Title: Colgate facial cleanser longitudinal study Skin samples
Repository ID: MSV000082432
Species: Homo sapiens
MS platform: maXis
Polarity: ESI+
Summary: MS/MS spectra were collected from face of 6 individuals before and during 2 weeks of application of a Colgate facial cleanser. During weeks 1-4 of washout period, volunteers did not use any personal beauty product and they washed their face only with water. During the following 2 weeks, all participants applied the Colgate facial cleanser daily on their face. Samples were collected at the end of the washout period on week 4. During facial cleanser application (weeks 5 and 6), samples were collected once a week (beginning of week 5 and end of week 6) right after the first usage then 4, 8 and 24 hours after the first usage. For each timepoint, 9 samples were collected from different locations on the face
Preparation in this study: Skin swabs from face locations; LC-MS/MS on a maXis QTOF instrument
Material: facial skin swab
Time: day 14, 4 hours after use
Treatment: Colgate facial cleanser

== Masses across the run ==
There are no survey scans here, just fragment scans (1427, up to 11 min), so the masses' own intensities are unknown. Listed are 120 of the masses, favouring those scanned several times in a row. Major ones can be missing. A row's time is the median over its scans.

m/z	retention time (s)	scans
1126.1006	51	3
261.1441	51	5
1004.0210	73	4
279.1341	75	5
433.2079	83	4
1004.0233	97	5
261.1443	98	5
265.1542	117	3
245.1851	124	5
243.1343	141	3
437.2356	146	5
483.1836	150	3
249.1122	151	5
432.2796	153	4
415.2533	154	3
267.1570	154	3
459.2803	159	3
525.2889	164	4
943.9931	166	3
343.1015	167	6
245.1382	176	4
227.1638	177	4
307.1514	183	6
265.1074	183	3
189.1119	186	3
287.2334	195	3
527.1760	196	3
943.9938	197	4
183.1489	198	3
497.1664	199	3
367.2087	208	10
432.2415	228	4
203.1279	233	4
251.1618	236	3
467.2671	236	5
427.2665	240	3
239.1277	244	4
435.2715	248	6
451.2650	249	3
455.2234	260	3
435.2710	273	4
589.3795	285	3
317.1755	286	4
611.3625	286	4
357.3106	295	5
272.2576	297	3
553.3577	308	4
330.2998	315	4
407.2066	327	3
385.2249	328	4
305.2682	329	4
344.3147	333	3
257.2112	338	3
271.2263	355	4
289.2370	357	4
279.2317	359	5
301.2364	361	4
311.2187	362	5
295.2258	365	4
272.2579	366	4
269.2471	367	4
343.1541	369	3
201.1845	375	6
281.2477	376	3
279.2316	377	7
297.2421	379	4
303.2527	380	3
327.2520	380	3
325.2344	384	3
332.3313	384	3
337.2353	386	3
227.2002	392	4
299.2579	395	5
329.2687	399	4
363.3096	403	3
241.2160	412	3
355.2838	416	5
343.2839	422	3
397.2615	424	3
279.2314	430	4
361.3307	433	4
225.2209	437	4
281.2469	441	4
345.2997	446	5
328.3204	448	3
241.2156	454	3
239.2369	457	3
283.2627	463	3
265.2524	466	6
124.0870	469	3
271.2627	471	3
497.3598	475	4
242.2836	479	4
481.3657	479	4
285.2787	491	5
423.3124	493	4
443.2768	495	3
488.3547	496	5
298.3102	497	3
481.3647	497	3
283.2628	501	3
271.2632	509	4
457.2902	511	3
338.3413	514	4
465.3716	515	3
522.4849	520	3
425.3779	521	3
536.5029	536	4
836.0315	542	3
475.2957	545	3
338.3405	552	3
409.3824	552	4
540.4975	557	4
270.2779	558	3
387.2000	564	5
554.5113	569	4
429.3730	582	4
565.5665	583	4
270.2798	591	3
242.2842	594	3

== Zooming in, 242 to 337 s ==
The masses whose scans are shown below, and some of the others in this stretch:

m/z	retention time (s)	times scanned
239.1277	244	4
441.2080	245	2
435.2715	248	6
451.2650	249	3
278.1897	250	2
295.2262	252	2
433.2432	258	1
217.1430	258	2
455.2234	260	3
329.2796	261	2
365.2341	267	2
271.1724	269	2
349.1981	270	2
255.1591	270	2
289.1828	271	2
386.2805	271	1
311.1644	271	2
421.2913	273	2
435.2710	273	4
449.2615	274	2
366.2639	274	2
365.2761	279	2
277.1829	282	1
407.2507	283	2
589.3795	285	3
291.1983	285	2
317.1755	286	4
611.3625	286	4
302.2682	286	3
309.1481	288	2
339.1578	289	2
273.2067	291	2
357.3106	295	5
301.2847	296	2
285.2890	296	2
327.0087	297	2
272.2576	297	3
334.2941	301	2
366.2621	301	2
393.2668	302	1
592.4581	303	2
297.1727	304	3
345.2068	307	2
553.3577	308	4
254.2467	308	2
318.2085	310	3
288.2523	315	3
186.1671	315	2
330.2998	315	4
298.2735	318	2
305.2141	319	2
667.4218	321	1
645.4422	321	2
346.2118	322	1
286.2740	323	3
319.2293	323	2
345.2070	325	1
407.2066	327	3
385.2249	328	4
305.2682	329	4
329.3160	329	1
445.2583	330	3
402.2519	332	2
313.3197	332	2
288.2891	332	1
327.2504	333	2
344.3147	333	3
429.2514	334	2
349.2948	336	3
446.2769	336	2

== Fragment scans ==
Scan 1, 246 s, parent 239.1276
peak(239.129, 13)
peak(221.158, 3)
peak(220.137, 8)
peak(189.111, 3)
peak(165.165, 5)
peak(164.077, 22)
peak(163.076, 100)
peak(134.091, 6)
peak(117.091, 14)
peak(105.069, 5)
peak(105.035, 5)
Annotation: Likely formula C13H18O4 ([M+H]+, ion C13H19O4+). (p = 0.96).
Peak formulas, by exact mass:
239.129 = precursor
163.076 = C10H11O2+ (loss of C3H8O2)
117.091 = C6H13O2+
105.069 = C8H9+

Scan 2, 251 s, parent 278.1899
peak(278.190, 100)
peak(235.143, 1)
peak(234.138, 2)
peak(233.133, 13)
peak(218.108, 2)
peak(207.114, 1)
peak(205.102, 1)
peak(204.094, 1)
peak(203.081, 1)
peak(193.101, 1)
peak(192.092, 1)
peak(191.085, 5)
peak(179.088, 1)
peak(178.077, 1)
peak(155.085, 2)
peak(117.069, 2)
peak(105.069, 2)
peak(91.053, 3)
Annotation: The ion is C20H24N+. (p = 1.00).
Peak formulas, by exact mass:
278.190 = precursor
233.133 = C18H17+ (loss of C2H7N)
205.102 = C16H13+ (loss of C4H11N)
193.101 = C15H13+ (loss of C5H11N)
191.085 = C15H11+ (loss of C5H13N)
155.085 = C12H11+
117.069 = C9H9+
105.069 = C8H9+
91.053 = C7H7+

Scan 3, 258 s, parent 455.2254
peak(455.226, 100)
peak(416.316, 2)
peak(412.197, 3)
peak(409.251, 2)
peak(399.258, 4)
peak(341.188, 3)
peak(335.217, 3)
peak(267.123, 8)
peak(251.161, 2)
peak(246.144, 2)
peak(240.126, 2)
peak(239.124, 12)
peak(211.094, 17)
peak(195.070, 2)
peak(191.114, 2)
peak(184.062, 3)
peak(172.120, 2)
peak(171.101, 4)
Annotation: Tentative composition C21H36NaO9+.
Peak formulas, by exact mass:
455.226 = precursor
335.217 = C18H32NaO4+
267.123 = C14H19O5+
251.161 = C13H24NaO3+
239.124 = C11H20NaO4+
211.094 = C9H16NaO4+
171.101 = C9H15O3+

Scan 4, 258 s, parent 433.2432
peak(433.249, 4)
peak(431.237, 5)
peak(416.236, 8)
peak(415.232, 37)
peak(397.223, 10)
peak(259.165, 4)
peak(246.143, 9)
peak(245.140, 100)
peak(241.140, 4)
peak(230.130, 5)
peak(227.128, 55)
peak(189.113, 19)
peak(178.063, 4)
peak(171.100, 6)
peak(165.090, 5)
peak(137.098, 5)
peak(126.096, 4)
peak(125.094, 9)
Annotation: Tentative composition C21H37O9+.
Peak formulas, by exact mass:
415.232 = C21H35O8+ (loss of H2O)
397.223 = C21H33O7+ (loss of 2 H2O)
245.140 = C12H21O5+
227.128 = C12H19O4+
171.100 = C9H15O3+
165.090 = C10H13O2+

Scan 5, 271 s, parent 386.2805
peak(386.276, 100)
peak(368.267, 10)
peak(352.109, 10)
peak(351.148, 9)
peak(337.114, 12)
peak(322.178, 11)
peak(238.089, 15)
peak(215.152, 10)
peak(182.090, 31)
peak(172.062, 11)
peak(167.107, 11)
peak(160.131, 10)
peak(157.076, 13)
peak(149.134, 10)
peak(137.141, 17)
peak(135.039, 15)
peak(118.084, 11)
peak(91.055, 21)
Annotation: Tentative composition C23H36N3O2+. This scan alone may not settle the call.

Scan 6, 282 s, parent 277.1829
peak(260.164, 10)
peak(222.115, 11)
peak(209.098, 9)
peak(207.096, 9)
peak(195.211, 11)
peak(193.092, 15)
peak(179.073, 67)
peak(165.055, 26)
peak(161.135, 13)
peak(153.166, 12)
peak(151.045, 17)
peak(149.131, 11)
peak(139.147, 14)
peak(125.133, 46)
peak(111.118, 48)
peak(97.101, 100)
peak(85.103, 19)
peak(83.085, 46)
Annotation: The ion is C14H29O3S+. (p = 0.97).
Peak formulas, by exact mass:
195.211 = C14H27+ (loss of H2O3S)
179.073 = C7H15O3S+ (loss of C7H14)
161.135 = C9H21S+
149.131 = C11H17+
139.147 = C10H19+
125.133 = C9H17+
111.118 = C8H15+
97.101 = C7H13+
83.085 = C6H11+

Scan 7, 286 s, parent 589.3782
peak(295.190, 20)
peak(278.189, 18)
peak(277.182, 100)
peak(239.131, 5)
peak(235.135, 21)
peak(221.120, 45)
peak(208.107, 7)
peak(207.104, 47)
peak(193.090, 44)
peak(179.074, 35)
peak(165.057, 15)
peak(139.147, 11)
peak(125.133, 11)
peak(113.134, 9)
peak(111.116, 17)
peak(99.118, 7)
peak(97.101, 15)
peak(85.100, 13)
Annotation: The ion is C28H61O8S2+. (p = 0.96).
Peak formulas, by exact mass:
295.190 = C17H27O4+
277.182 = C14H29O3S+
239.131 = C10H23O4S+
235.135 = C11H23O3S+
221.120 = C10H21O3S+
207.104 = C9H19O3S+
193.090 = C8H17O3S+
179.074 = C7H15O3S+
165.057 = C6H13O3S+
139.147 = C10H19+
125.133 = C9H17+
111.116 = C8H15+
97.101 = C7H13+

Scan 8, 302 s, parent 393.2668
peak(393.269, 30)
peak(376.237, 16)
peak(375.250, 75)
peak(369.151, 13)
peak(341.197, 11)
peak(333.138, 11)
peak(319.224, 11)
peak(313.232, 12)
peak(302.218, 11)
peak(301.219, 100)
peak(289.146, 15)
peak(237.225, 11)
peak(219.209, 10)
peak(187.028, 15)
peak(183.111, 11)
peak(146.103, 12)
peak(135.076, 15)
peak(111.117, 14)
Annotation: By mass alone: 111.117 C8H15+.

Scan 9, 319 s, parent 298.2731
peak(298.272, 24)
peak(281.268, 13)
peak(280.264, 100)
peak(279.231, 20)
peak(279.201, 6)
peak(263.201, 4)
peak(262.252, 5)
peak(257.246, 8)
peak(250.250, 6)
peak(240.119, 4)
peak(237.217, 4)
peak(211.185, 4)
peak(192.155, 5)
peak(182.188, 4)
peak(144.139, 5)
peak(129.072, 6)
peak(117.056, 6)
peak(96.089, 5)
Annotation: Likely formula C18H35NO2 ([M+H]+, ion C18H36NO2+). (p = 0.83).
Peak formulas, by exact mass:
298.272 = precursor
280.264 = C18H34NO+ (loss of H2O)
262.252 = C18H32N+ (loss of 2 H2O)
257.246 = C16H33O2+ (loss of C2H3N)
250.250 = C17H32N+ (loss of CH4O2)
144.139 = C8H18NO+

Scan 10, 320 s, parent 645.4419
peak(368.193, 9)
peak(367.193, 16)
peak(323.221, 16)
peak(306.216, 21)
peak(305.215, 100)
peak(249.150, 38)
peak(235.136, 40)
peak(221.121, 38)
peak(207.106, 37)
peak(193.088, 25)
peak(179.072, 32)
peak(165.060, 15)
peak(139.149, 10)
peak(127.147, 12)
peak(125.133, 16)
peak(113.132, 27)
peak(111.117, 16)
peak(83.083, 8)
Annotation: The ion is C32H69O8S2+. (p = 0.95).
Peak formulas, by exact mass:
323.221 = C19H31O4+
305.215 = C16H33O3S+
235.136 = C11H23O3S+
221.121 = C10H21O3S+
207.106 = C9H19O3S+
193.088 = C8H17O3S+
139.149 = C10H19+
127.147 = C9H19+
125.133 = C9H17+
113.132 = C8H17+
111.117 = C8H15+

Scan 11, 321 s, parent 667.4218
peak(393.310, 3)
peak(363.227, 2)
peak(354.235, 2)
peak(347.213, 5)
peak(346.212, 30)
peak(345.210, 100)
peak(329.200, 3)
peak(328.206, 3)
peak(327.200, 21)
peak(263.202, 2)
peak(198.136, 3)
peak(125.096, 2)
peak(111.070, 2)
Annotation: The ion is C32H68NaO8S2+. Another ion of the same compound would help confirm this. (p = 0.93).
Peak formulas, by exact mass:
345.210 = C18H33O4S+

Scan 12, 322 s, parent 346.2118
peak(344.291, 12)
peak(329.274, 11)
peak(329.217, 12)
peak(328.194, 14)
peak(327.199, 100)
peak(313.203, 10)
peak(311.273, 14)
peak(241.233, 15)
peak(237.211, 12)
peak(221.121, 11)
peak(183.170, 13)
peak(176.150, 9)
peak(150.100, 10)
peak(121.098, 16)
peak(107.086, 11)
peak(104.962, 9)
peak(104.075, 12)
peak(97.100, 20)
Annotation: By mass alone: 107.086 C8H11+, 97.100 C7H13+.

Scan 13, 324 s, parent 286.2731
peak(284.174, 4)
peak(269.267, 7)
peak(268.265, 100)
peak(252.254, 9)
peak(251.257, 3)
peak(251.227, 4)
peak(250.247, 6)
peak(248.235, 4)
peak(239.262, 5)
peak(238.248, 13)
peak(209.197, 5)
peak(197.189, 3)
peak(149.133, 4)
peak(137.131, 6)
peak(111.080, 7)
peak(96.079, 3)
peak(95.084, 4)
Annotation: The ion is C17H36NO2+. This scan alone may not settle the call.

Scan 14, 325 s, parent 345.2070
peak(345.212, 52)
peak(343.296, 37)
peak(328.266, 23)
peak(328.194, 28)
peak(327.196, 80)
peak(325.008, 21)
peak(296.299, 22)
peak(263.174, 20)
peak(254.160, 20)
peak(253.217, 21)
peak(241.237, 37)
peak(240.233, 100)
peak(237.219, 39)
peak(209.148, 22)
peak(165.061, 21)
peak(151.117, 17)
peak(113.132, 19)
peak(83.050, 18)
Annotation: Losses from the precursor: H2O to 327.196. By mass alone: 113.132 C8H17+, 83.050 C5H7O+.

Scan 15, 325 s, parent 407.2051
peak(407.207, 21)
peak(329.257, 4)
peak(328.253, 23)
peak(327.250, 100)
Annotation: Likely formula C17H36O7S ([M+Na]+, ion C17H36NaO7S+). (p = 0.94).
Peak formulas, by exact mass:
407.207 = precursor
327.250 = C17H36NaO4+ (loss of SO3)
Ranked candidates for C17H36O7S [M+Na]+:
0.46 2-[2-(2-undecoxyethoxy)ethoxy]ethyl hydrogen sulfate, CCCCCCCCCCCOCCOCCOCCOS(=O)(=O)O
0.54 none of these

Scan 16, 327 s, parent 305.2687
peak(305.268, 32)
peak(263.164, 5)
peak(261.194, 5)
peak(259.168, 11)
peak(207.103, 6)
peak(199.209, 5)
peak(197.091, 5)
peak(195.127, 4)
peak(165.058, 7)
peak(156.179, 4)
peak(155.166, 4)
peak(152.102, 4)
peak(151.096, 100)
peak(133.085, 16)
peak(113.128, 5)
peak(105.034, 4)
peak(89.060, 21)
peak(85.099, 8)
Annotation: Likely formula C17H36O4 ([M+H]+, ion C17H37O4+). This scan alone may not settle the call. (p = 0.80).
Peak formulas, by exact mass:
305.268 = precursor
151.096 = C6H15O4+
Ranked candidates for C17H36O4 [M+H]+:
0.21 2-[2-(2-undecoxyethoxy)ethoxy]ethanol, CCCCCCCCCCCOCCOCCOCCO
0.05 2-[2-[2-(3-methyldecoxy)ethoxy]ethoxy]ethanol, CCCCCCCC(C)CCOCCOCCOCCO
0.03 2-[2-[2-(2-methyldecoxy)ethoxy]ethoxy]ethanol, CCCCCCCCC(C)COCCOCCOCCO
0.71 none of these

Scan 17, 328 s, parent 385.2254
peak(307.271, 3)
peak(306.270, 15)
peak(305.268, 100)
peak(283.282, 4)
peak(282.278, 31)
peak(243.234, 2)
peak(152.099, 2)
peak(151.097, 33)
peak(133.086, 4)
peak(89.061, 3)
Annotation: Elutes with scan 15, and the two masses fit one molecule, C17H36O7S, as [M+Na]+ there and [M+H]+ here. Tentatively 2-[2-(2-undecoxyethoxy)ethoxy]ethyl hydrogen sulfate, CCCCCCCCCCCOCCOCCOCCOS(=O)(=O)O or a related isomer (C17H36O7S, [M+H]+). (p = 0.62).
Peak formulas, by exact mass:
305.268 = C17H37O4+ (loss of SO3)
151.097 = C6H15O4+
133.086 = C6H13O3+

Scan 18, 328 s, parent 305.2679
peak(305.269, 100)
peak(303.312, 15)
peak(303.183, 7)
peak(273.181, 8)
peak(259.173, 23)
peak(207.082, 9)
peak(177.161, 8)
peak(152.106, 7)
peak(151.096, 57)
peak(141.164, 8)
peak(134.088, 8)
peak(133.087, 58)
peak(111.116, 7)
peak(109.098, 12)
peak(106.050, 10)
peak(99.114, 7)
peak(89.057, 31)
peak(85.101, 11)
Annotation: Tentative composition C17H37O4+. This scan alone may not settle the call.

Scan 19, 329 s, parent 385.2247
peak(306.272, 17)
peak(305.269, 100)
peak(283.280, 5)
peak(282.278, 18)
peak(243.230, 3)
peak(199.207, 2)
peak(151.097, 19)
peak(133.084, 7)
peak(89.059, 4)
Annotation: Comes out with scan 15, and the two masses fit one molecule, C17H36O7S, as [M+Na]+ there and [M+H]+ here. Tentatively 2-[2-(2-undecoxyethoxy)ethoxy]ethyl hydrogen sulfate, CCCCCCCCCCCOCCOCCOCCOS(=O)(=O)O or a related isomer (C17H36O7S, [M+H]+). (p = 0.62). Class: Organic sulfuric acids and derivatives.
Peak formulas, by exact mass:
305.269 = C17H37O4+ (loss of SO3)
151.097 = C6H15O4+

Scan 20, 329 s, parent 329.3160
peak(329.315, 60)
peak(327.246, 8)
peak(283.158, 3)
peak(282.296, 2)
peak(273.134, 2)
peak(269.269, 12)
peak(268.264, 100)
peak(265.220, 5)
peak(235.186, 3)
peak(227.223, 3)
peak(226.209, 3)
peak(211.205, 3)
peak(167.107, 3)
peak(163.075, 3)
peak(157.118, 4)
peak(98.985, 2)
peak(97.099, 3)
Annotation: Likely formula C19H40N2O2 ([M+H]+, ion C19H41N2O2+). (p = 0.93).
Peak formulas, by exact mass:
329.315 = precursor
268.264 = C17H34NO+ (loss of C2H7NO)
Ranked candidates for C19H40N2O2 [M+H]+:
0.46 N,N-dimethyl-3-(tetradecanoylamino)propan-1-amine oxide, CCCCCCCCCCCCCC(=O)NCCC[N+](C)(C)[O-]
0.54 none of these

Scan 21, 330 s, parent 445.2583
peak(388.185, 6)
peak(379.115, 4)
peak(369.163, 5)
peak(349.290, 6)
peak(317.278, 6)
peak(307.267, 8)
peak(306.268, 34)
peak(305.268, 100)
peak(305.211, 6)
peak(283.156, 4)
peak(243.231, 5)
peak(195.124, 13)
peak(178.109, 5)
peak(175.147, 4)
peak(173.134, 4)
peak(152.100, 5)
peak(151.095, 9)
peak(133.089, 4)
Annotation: Tentative composition C26H37O6+. The call may need more than this one scan. Some main peaks are unassigned, so the spectrum may be mixed.

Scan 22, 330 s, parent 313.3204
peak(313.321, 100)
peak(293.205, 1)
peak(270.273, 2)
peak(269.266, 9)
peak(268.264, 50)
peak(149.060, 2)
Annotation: Likely formula C19H40N2O ([M+H]+, ion C19H41N2O+). This scan alone may not settle the call. (p = 0.82).
Peak formulas, by exact mass:
313.321 = precursor
268.264 = C17H34NO+ (loss of C2H7N)
Ranked candidates for C19H40N2O [M+H]+:
0.11 N-[3-(dimethylamino)propyl]tetradecanamide, CCCCCCCCCCCCCC(=O)NCCCN(C)C
0.89 none of these

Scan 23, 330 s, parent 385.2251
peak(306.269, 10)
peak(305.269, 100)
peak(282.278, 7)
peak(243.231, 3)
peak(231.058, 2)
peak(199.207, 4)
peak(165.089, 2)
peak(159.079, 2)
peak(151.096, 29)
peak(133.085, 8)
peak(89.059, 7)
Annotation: Appears at about the same time as scan 15, and the two masses fit one molecule, C17H36O7S, as [M+Na]+ there and [M+H]+ here. Tentatively 2-[2-(2-undecoxyethoxy)ethoxy]ethyl hydrogen sulfate, CCCCCCCCCCCOCCOCCOCCOS(=O)(=O)O or a related isomer (C17H36O7S, [M+H]+). (p = 0.62). Class: Organic sulfuric acids and derivatives.
Peak formulas, by exact mass:
305.269 = C17H37O4+ (loss of SO3)
151.096 = C6H15O4+
133.085 = C6H13O3+
89.059 = C4H9O2+

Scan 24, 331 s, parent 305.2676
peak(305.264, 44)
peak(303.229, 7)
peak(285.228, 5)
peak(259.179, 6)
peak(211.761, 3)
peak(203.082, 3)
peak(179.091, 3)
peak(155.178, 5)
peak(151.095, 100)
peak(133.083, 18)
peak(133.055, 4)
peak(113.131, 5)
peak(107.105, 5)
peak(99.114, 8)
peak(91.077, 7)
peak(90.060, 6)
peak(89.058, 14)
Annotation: Likely formula C17H36O4 ([M+H]+, ion C17H37O4+). This scan alone may not settle the call. (p = 0.80).
Peak formulas, by exact mass:
305.264 = precursor
155.178 = C11H23+
151.095 = C6H15O4+
Ranked candidates for C17H36O4 [M+H]+:
0.21 2-[2-(2-undecoxyethoxy)ethoxy]ethanol, CCCCCCCCCCCOCCOCCOCCO
0.05 2-[2-[2-(3-methyldecoxy)ethoxy]ethoxy]ethanol, CCCCCCCC(C)CCOCCOCCOCCO
0.03 2-[2-[2-(2-methyldecoxy)ethoxy]ethoxy]ethanol, CCCCCCCCC(C)COCCOCCOCCO
0.71 none of these

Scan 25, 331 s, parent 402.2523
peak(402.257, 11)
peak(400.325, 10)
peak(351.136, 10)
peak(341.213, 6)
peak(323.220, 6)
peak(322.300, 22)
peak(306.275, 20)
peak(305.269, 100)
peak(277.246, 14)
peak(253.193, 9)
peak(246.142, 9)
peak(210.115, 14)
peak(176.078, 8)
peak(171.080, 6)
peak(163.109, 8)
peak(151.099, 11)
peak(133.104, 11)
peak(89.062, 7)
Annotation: Comes out with scan 17, and the two masses fit one molecule, C17H36O7S, as [M+H]+ there and [M+NH4]+ here. That would make the ion C17H40NO7S+.
Peak formulas, by exact mass:
305.269 = C17H37O4+ (loss of H3NO3S)
210.115 = C8H20NO3S+
171.080 = C12H11O+
133.104 = C7H17S+
Ranked candidates for C17H36O7S [M+NH4]+:
0.47 2-[2-(2-undecoxyethoxy)ethoxy]ethyl hydrogen sulfate, CCCCCCCCCCCOCCOCCOCCOS(=O)(=O)O
0.53 none of these

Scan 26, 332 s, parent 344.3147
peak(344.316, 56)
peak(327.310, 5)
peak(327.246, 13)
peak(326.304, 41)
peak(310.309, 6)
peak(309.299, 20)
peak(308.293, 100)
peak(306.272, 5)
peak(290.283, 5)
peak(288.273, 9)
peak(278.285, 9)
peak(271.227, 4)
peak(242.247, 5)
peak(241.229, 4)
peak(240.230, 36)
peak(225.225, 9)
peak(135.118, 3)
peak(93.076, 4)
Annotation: Likely formula C20H41NO3 ([M+H]+, ion C20H42NO3+). (p = 0.94).
Peak formulas, by exact mass:
344.316 = precursor
326.304 = C20H40NO2+ (loss of H2O)
308.293 = C20H38NO+ (loss of 2 H2O)
290.283 = C20H36N+ (loss of 3 H2O)
278.285 = C19H36N+
271.227 = C16H31O3+ (loss of C4H11N)
242.247 = C15H32NO+
240.230 = C15H30NO+

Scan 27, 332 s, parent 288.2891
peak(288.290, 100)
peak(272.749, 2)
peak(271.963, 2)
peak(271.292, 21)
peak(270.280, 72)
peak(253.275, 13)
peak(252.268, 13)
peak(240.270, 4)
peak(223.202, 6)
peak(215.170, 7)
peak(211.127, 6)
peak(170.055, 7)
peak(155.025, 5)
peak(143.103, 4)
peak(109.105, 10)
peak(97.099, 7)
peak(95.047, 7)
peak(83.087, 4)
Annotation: Likely formula C17H37NO2 ([M+H]+, ion C17H38NO2+). (p = 0.96).
Peak formulas, by exact mass:
288.290 = precursor
270.280 = C17H36NO+ (loss of H2O)
252.268 = C17H34N+ (loss of 2 H2O)
240.270 = C16H34N+ (loss of CH4O2)

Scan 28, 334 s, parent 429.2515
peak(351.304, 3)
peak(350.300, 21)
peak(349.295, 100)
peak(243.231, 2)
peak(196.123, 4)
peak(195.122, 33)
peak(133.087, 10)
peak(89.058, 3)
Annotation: Tentatively CCCCCCCCCCCOCCOCCOCCOCCOS(=O)(=O)O or a related isomer (C19H40O8S, [M+H]+). (p = 0.53).
Peak formulas, by exact mass:
349.295 = C19H41O5+ (loss of SO3)
195.122 = C8H19O5+
133.087 = C6H13O3+

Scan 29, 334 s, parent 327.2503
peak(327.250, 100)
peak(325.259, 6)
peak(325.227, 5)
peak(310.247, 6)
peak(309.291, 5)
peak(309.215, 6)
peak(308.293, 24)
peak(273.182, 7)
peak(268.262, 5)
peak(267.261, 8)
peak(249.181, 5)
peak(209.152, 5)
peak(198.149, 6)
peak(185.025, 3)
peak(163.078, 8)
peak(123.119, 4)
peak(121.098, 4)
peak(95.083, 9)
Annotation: Comes out with scan 16, and the two masses fit one molecule, C17H36O4, as [M+H]+ there and [M+Na]+ here. From this scan alone: Tentative composition C19H35O4+. This scan alone may not settle the call.

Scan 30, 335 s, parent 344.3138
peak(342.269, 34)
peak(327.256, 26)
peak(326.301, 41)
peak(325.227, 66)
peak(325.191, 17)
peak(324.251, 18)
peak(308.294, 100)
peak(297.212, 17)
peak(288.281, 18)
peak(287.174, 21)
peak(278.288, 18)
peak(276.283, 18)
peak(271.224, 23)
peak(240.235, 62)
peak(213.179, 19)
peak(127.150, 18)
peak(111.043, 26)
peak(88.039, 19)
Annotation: Tentatively the lipid Cer 20:0;O2 (C20H41NO3, [M+H]+). Some main peaks are unassigned, so the spectrum may be mixed.

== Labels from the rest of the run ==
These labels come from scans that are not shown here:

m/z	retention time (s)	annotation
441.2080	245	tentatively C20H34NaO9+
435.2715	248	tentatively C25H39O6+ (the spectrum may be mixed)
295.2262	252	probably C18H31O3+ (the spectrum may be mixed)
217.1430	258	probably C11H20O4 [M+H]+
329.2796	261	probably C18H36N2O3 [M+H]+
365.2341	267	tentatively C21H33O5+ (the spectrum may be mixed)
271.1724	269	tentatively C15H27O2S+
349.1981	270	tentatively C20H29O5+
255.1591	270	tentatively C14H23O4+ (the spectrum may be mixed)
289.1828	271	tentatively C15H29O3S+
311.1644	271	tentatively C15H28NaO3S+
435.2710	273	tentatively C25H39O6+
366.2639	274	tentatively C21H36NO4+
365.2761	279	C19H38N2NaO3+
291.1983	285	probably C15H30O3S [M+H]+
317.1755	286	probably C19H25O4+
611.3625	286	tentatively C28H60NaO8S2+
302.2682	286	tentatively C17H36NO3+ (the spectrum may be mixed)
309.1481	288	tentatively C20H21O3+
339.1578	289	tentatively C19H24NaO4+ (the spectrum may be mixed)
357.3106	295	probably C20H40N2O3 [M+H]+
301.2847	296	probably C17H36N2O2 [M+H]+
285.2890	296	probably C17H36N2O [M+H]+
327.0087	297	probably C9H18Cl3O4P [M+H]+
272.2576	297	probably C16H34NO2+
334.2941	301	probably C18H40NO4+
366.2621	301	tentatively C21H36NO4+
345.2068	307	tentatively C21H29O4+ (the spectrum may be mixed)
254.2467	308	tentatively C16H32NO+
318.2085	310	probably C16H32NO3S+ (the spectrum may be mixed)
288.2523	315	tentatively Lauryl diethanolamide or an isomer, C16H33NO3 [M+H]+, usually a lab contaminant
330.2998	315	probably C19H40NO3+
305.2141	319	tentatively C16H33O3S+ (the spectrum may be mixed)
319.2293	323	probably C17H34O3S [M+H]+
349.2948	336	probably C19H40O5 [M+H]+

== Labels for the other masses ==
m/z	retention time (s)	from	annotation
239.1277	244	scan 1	probably C13H18O4 [M+H]+
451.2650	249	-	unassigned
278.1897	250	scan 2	C20H24N+
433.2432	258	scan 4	tentatively C21H37O9+
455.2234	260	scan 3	tentatively C21H36NaO9+
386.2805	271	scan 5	tentatively C23H36N3O2+
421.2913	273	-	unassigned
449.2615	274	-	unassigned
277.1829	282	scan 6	C14H29O3S+
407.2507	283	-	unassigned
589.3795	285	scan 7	C28H61O8S2+
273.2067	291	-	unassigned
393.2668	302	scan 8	unassigned
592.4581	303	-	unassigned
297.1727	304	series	likely an ethoxylated polymer, in a series 44.026 Da apart in neutral mass
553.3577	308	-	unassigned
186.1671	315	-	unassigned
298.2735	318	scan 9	probably C18H35NO2 [M+H]+
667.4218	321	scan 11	probably C32H68NaO8S2+
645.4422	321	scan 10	C32H69O8S2+
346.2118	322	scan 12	unassigned
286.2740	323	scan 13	probably C17H36NO2+
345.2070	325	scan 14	unassigned
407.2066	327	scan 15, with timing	probably [M+Na]+ of the molecule that gives 385.2249 (C17H36O7S), usually a lab contaminant
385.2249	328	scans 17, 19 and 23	tentatively 2-[2-(2-undecoxyethoxy)ethoxy]ethyl hydrogen sulfate or an isomer, C17H36O7S [M+H]+, usually a lab contaminant
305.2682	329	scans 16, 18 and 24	probably C17H36O4 [M+H]+
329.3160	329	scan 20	probably C19H40N2O2 [M+H]+
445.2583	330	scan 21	tentatively C26H37O6+ (the spectrum may be mixed)
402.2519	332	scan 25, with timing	probably [M+NH4]+ of the molecule that gives 385.2249 (C17H36O7S), usually a lab contaminant
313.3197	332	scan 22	probably C19H40N2O [M+H]+
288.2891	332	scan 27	probably C17H37NO2 [M+H]+
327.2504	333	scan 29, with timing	tentatively C19H35O4+, though it may just be [M+Na]+ of the molecule that gives 305.2682 (C17H36O4)
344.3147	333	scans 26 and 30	tentatively Cer 20:0;O2, C20H41NO3 [M+H]+ (the spectrum may be mixed)
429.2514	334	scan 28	tentatively CCCCCCCCCCCOCCOCCOCCOCCOS(=O)(=O)O or an isomer, C19H40O8S [M+H]+, usually a lab contaminant
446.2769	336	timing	probably [M+NH4]+ of the molecule that gives 429.2514 (tentatively CCCCCCCCCCCOCCOCCOCCOCCOS(=O)(=O)O or an isomer), usually a lab contaminant

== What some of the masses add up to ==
- At 328 s, 3 masses probably come from one molecule, tentatively 2-[2-(2-undecoxyethoxy)ethoxy]ethyl hydrogen sulfate or an isomer (C17H36O7S), usually a lab contaminant: 385.2249 [M+H]+, 407.2066 [M+Na]+ and 402.2519 [M+NH4]+.
- At 334 s, 2 masses probably come from one molecule, tentatively CCCCCCCCCCCOCCOCCOCCOCCOS(=O)(=O)O or an isomer (C19H40O8S), usually a lab contaminant: 429.2514 [M+H]+ and 446.2769 [M+NH4]+.